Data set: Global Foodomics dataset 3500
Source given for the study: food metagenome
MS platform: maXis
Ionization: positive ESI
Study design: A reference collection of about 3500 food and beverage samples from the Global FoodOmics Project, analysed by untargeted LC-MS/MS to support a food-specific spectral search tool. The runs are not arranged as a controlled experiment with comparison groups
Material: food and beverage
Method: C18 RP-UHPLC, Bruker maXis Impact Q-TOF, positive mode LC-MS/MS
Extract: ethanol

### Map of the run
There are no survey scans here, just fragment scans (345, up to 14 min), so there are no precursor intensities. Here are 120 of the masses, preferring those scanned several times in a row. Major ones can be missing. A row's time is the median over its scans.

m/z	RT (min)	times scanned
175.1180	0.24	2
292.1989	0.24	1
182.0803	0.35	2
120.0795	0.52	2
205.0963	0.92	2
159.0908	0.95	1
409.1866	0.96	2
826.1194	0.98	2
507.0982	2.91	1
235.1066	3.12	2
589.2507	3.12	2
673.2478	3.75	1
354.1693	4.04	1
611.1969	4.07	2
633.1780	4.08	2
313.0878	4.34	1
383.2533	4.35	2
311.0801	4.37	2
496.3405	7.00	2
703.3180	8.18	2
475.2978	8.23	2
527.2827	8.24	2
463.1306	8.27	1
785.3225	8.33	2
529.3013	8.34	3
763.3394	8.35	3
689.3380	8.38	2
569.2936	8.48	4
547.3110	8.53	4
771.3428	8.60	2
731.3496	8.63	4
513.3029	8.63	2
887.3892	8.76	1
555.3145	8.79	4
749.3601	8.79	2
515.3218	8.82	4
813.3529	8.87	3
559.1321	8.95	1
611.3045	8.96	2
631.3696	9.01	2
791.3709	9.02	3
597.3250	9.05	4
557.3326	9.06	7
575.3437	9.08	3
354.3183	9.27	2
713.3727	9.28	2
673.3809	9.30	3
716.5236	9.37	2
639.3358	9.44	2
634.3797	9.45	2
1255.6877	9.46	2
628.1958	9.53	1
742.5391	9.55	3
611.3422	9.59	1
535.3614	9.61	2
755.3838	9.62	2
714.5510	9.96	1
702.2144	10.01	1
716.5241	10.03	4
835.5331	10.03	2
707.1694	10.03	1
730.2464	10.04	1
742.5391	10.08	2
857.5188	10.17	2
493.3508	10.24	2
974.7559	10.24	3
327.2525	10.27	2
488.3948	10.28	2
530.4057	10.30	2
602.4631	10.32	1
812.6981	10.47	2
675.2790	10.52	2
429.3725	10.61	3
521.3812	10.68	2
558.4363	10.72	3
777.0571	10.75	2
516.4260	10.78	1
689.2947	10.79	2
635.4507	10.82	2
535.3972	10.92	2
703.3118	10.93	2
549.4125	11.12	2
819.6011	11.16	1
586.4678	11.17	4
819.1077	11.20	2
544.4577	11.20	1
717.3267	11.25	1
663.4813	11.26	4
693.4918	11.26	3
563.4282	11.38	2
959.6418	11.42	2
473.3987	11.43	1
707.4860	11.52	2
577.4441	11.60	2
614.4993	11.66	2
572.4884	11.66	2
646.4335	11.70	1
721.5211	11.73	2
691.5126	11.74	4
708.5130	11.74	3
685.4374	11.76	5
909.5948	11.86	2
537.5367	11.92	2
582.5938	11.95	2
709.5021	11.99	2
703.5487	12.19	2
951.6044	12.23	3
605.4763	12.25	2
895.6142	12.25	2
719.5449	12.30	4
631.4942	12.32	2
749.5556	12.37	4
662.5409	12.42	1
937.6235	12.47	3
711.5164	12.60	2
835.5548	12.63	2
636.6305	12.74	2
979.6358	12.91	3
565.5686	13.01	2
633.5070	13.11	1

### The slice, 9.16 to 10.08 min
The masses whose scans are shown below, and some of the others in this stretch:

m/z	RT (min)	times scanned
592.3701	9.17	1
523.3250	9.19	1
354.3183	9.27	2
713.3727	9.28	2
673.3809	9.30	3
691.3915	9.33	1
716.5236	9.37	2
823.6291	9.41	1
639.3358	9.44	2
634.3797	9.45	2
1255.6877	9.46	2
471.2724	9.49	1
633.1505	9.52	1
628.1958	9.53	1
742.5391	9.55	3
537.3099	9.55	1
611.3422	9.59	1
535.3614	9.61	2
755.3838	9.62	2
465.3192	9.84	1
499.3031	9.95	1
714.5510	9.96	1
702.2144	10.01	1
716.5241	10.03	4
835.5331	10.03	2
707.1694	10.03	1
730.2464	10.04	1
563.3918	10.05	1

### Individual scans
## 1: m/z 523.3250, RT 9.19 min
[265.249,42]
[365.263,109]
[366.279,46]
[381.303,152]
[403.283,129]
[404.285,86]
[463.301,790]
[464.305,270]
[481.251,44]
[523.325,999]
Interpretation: Tentatively 2,3-diacetyloxypropyl 12-acetyloxyoctadecanoate, CCCCCCC(CCCCCCCCCCC(=O)OCC(COC(C)=O)OC(C)=O)OC(C)=O or a related isomer (C27H48O8, [M+Na]+). (p = 0.52).
Candidates for C27H48O8 [M+Na]+, with the chance of each:
- 2,3-diacetyloxypropyl 12-acetyloxyoctadecanoate, CCCCCCC(CCCCCCCCCCC(=O)OCC(COC(C)=O)OC(C)=O)OC(C)=O, p=0.37
- 1,3-diacetyloxypropan-2-yl 12-acetyloxyoctadecanoate, CCCCCCC(CCCCCCCCCCC(=O)OC(COC(C)=O)COC(C)=O)OC(C)=O, p=0.07
- CCCCCCCC(CCCCCCCCCC(=O)OCC(COC(C)=O)OC(C)=O)OC(C)=O, p=0.06
- 2,3-diacetyloxypropyl 3-acetyloxyoctadecanoate, CCCCCCCCCCCCCCCC(CC(=O)OCC(COC(C)=O)OC(C)=O)OC(C)=O, p=0.03
- something else, p=0.47
Annotated peaks:
- 523.325 C27H48NaO8+ (precursor)
- 463.301 C25H44NaO6+ (loss of C2H4O2)

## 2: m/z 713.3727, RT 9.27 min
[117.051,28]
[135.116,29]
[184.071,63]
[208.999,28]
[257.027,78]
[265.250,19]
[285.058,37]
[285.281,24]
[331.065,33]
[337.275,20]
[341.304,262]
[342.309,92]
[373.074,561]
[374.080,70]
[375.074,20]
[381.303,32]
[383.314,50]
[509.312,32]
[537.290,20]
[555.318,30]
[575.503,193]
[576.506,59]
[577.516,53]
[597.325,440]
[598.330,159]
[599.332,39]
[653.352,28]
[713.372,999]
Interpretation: No formula scored well. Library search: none.

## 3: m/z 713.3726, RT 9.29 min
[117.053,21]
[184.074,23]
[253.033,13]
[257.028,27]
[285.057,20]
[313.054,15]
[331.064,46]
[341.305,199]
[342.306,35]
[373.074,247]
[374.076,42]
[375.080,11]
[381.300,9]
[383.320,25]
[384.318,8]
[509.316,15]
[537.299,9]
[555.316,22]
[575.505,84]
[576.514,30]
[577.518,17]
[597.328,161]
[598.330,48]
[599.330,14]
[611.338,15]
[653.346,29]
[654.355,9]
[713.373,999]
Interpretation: Losses from the precursor: C2H4O2 to 653.346. Fragments with one fitting formula: 117.053 C5H9O3+. No formula scored well. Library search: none.

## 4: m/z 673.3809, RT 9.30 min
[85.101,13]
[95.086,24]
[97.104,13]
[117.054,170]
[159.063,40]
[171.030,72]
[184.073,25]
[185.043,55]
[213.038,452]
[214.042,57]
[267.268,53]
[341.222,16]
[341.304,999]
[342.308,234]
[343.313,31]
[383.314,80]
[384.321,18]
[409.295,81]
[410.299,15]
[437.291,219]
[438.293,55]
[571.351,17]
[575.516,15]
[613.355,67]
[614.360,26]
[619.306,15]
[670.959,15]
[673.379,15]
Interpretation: Fragments with one fitting formula: 117.054 C5H9O3+. Ranked ion formulas (unconfirmed): C34H57O13+, score 0.16. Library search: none.

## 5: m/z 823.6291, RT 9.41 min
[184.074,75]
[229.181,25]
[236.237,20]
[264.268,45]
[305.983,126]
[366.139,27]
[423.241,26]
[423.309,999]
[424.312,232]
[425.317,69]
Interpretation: Best ion formula, uncertain: C46H88NaO10+. (p = 0.81)

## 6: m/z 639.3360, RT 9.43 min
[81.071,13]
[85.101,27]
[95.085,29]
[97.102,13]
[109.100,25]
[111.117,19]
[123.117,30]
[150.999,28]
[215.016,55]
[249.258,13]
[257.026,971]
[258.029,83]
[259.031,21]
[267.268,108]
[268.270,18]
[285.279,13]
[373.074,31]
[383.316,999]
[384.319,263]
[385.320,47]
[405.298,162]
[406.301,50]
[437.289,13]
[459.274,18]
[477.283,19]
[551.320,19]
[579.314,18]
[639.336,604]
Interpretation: Tentatively CCCCCCCCCCCCCCCCCC(=O)OCC(COC(=O)C(OC(C)=O)C(OC(C)=O)C(=O)O)OC(C)=O or a related isomer (C31H52O12, [M+Na]+). (p = 0.63). Class: Carboxylic acids and derivatives.
Annotated peaks:
- 639.336 C31H52NaO12+ (precursor)
- 267.268 C18H35O+

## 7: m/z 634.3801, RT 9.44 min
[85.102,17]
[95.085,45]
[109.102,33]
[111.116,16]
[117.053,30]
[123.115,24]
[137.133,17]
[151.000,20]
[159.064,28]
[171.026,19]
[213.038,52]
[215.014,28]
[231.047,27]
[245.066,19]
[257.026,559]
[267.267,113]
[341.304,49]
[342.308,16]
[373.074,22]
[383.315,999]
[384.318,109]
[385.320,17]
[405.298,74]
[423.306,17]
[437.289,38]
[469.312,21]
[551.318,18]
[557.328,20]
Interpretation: Comes out with scan 6, and together they fit one molecule, C31H52O12, as [M+Na]+ there and [M+NH4]+ here. That would make the ion C31H56NO12+.
Candidates for C31H52O12 [M+NH4]+, with the chance of each:
- CCCCCCCCCCCCCCCCCC(=O)OCC(COC(=O)C(OC(C)=O)C(OC(C)=O)C(=O)O)OC(C)=O, p=0.45
- CCCCCCCCCCCCCCCCCC(=O)OCC(COC(C)=O)OC(=O)C(OC(C)=O)C(OC(C)=O)C(=O)O (in silico), p=0.03
- something else, p=0.52
Annotated peaks:
- 405.298 C25H41O4+
- 383.315 C23H43O4+
- 341.304 C21H41O3+
- 267.267 C18H35O+
- 257.026 C10H9O8+
- 213.038 C9H9O6+
- 95.085 C7H11+

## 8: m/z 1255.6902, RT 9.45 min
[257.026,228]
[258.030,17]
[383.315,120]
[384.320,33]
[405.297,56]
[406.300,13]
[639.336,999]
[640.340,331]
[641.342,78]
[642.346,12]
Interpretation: Comes out with scan 6, and together they fit one molecule, C31H52O12, as [M+Na]+ there and [2M+Na]+ here. So this ion is probably C62H104NaO24+.

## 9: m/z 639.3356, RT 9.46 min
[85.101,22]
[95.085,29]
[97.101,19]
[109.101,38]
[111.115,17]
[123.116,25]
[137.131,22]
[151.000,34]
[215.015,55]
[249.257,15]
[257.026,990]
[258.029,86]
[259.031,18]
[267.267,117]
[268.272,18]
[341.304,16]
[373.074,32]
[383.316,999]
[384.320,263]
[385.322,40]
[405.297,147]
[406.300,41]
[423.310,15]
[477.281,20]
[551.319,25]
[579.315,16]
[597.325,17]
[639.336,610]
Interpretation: Tentatively CCCCCCCCCCCCCCCCCC(=O)OCC(COC(=O)C(OC(C)=O)C(OC(C)=O)C(=O)O)OC(C)=O or a related isomer (C31H52O12, [M+Na]+). (p = 0.63). Class: Carboxylic acids and derivatives.
Annotated peaks:
- 639.336 C31H52NaO12+ (precursor)
- 383.316 C23H43O4+
- 267.267 C18H35O+

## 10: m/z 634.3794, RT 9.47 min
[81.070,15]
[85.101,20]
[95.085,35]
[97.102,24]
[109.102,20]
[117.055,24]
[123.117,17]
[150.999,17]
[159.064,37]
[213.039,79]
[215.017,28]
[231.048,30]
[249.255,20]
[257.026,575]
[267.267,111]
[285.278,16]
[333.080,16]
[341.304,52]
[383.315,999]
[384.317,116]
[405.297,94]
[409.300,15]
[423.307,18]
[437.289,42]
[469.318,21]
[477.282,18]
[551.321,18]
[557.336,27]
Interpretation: Comes out with scan 6, and together they fit one molecule, C31H52O12, as [M+Na]+ there and [M+NH4]+ here. So this ion is probably C31H56NO12+.
Candidates for C31H52O12 [M+NH4]+, with the chance of each:
- CCCCCCCCCCCCCCCCCC(=O)OCC(COC(=O)C(OC(C)=O)C(OC(C)=O)C(=O)O)OC(C)=O, p=0.45
- CCCCCCCCCCCCCCCCCC(=O)OCC(COC(C)=O)OC(=O)C(OC(C)=O)C(OC(C)=O)C(=O)O (in silico), p=0.03
- something else, p=0.52
Annotated peaks:
- 437.289 C25H41O6+
- 405.297 C25H41O4+
- 383.315 C23H43O4+
- 341.304 C21H41O3+
- 267.267 C18H35O+
- 257.026 C10H9O8+
- 213.039 C9H9O6+

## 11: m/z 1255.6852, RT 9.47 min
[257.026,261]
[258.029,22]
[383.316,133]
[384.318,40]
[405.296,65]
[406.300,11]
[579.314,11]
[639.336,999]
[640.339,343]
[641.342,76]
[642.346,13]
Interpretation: Appears at about the same time as scan 6, and together they fit one molecule, C31H52O12, as [M+Na]+ there and [2M+Na]+ here. The ion is then C62H104NaO24+.

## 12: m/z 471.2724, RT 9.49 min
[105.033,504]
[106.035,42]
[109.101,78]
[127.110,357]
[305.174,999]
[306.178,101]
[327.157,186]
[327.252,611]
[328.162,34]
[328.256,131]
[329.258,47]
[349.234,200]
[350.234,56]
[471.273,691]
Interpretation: Best ion formula, uncertain: C26H40NaO6+. (p = 0.75).
Candidates for C26H40O6 [M+Na]+, with the chance of each:
- 2,3-di(octanoyloxy)propyl benzoate, CCCCCCCC(=O)OCC(COC(=O)c1ccccc1)OC(=O)CCCCCCC, p=0.39
- something else, p=0.61
Annotated peaks:
- 471.273 C26H40NaO6+ (precursor)
- 327.157 C18H24NaO4+
- 127.110 C8H15O+
- 109.101 C8H13+
- 105.033 C7H5O+

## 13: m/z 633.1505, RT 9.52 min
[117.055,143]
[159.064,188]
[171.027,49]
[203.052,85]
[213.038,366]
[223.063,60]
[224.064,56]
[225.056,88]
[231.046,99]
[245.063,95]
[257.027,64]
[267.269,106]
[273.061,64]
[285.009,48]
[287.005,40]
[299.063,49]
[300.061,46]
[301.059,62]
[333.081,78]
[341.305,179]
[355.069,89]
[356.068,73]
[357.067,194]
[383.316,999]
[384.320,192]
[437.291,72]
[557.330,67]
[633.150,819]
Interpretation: Likely siloxane background ion. A better scan would help confirm this. (p = 0.93)

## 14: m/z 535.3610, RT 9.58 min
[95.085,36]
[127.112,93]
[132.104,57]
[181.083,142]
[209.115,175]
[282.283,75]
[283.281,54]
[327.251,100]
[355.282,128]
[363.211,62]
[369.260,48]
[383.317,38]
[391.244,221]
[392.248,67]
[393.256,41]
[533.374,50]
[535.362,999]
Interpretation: Best ion formula, uncertain: C29H52NaO7+.
Annotated peaks:
- 535.362 C29H52NaO7+ (precursor)
- 393.256 C21H38NaO5+
- 391.244 C21H36NaO5+
- 383.317 C23H43O4+
- 363.211 C19H32NaO5+
- 181.083 C8H14NaO3+
- 127.112 C8H15O+
- 95.085 C7H11+

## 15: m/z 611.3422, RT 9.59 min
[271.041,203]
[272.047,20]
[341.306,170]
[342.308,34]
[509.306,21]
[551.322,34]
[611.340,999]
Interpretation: Losses from the precursor: C2H4O2 to 551.322. Ranked ion formulas (unconfirmed): C32H51O11+, score 0.14. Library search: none.

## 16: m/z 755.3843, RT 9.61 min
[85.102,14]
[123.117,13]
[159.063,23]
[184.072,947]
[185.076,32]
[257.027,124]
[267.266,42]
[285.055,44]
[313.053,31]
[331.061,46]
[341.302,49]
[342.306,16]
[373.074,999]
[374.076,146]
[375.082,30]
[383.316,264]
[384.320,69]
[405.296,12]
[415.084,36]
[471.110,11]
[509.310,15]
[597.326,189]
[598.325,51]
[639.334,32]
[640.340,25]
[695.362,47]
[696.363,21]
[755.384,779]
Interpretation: Ranked ion formulas (unconfirmed): C38H59O15+, score 0.23. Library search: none.

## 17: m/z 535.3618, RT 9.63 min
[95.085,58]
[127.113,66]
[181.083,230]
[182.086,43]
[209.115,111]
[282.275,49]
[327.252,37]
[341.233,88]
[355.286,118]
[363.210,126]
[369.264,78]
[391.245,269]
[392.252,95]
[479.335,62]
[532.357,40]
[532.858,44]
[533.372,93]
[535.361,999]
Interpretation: Best ion formula, uncertain: C29H52NaO7+.
Annotated peaks:
- 535.361 C29H52NaO7+ (precursor)
- 391.245 C21H36NaO5+
- 369.264 C21H37O5+
- 363.210 C19H32NaO5+
- 355.286 C21H39O4+
- 341.233 C19H33O5+
- 95.085 C7H11+

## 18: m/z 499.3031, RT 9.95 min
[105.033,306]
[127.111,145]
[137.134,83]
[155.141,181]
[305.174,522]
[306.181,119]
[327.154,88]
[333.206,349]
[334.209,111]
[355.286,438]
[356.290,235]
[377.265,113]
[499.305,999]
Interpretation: Ranked ion formulas (unconfirmed): C30H43O6+, score 0.23. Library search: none.

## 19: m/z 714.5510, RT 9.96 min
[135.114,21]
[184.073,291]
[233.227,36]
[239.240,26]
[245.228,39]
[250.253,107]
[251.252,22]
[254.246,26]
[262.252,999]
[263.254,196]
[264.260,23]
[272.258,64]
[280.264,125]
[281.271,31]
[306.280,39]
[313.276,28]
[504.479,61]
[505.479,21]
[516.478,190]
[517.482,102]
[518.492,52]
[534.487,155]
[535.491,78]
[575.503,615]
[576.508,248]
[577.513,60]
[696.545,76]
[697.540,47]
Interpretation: A weak lead: HexCer 34:2;O3, C40H75NO9, [M+H]+. (p = 0.53).
Annotated peaks:
- 696.545 C40H74NO8+ (loss of H2O)
- 575.503 C37H67O4+
- 534.487 C34H64NO3+
- 518.492 C34H64NO2+
- 517.482 C31H65O5+
- 516.478 C34H62NO2+
- 504.479 C33H62NO2+
- 280.264 C18H34NO+
- 272.258 C16H34NO2+
- 262.252 C18H32N+
- 250.253 C17H32N+

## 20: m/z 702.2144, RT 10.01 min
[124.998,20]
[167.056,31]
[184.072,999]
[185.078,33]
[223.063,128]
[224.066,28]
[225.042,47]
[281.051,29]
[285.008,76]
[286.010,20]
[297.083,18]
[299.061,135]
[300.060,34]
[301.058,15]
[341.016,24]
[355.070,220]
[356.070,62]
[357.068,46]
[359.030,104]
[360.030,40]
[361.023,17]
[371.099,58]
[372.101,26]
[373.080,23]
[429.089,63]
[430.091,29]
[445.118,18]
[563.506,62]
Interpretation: Likely siloxane background ion. (p = 0.95)

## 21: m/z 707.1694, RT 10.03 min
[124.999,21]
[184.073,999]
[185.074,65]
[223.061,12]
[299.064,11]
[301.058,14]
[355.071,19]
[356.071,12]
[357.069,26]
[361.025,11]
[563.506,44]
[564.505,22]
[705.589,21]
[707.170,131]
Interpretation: Likely siloxane background ion. A better scan would help confirm this. (p = 0.93)

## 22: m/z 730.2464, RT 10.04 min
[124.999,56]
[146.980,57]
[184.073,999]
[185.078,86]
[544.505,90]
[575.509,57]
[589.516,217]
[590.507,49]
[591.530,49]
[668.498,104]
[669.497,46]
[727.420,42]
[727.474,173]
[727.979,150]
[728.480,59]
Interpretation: No formula scored well. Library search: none.

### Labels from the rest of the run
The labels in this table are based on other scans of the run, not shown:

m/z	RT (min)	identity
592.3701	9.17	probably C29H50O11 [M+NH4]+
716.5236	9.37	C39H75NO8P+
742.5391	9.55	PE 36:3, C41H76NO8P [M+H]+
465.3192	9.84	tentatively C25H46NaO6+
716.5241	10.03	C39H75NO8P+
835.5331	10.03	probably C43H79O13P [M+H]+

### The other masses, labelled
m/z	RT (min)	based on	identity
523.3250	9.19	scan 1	tentatively 2,3-diacetyloxypropyl 12-acetyloxyoctadecanoate or an isomer, C27H48O8 [M+Na]+
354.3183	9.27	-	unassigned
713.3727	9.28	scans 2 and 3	unassigned
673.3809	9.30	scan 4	unassigned
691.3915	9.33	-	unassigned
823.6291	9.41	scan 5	tentatively C46H88NaO10+
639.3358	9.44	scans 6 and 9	tentatively CCCCCCCCCCCCCCCCCC(=O)OCC(COC(=O)C(OC(C)=O)C(OC(C)=O)C(=O)O)OC(C)=O or an isomer, C31H52O12 [M+Na]+
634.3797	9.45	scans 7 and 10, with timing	probably [M+NH4]+ of the molecule that gives 639.3358 (C31H52O12)
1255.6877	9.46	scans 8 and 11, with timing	probably [2M+Na]+ of the molecule that gives 639.3358 (C31H52O12)
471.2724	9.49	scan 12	tentatively C26H40NaO6+
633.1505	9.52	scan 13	probably a siloxane background ion
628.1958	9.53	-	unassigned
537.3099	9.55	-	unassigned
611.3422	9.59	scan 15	unassigned
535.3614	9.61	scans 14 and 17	tentatively C29H52NaO7+
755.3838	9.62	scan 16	unassigned
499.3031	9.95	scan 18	unassigned
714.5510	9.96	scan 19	tentatively HexCer 34:2;O3, C40H75NO9 [M+H]+
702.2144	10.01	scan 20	probably a siloxane background ion
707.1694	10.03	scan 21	probably a siloxane background ion
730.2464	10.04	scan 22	unassigned
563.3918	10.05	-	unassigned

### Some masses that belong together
- At 9.44 min, 3 masses probably come from one molecule, tentatively CCCCCCCCCCCCCCCCCC(=O)OCC(COC(=O)C(OC(C)=O)C(OC(C)=O)C(=O)O)OC(C)=O or an isomer (C31H52O12): 639.3358 [M+Na]+, 634.3797 [M+NH4]+ and 1255.6877 [2M+Na]+.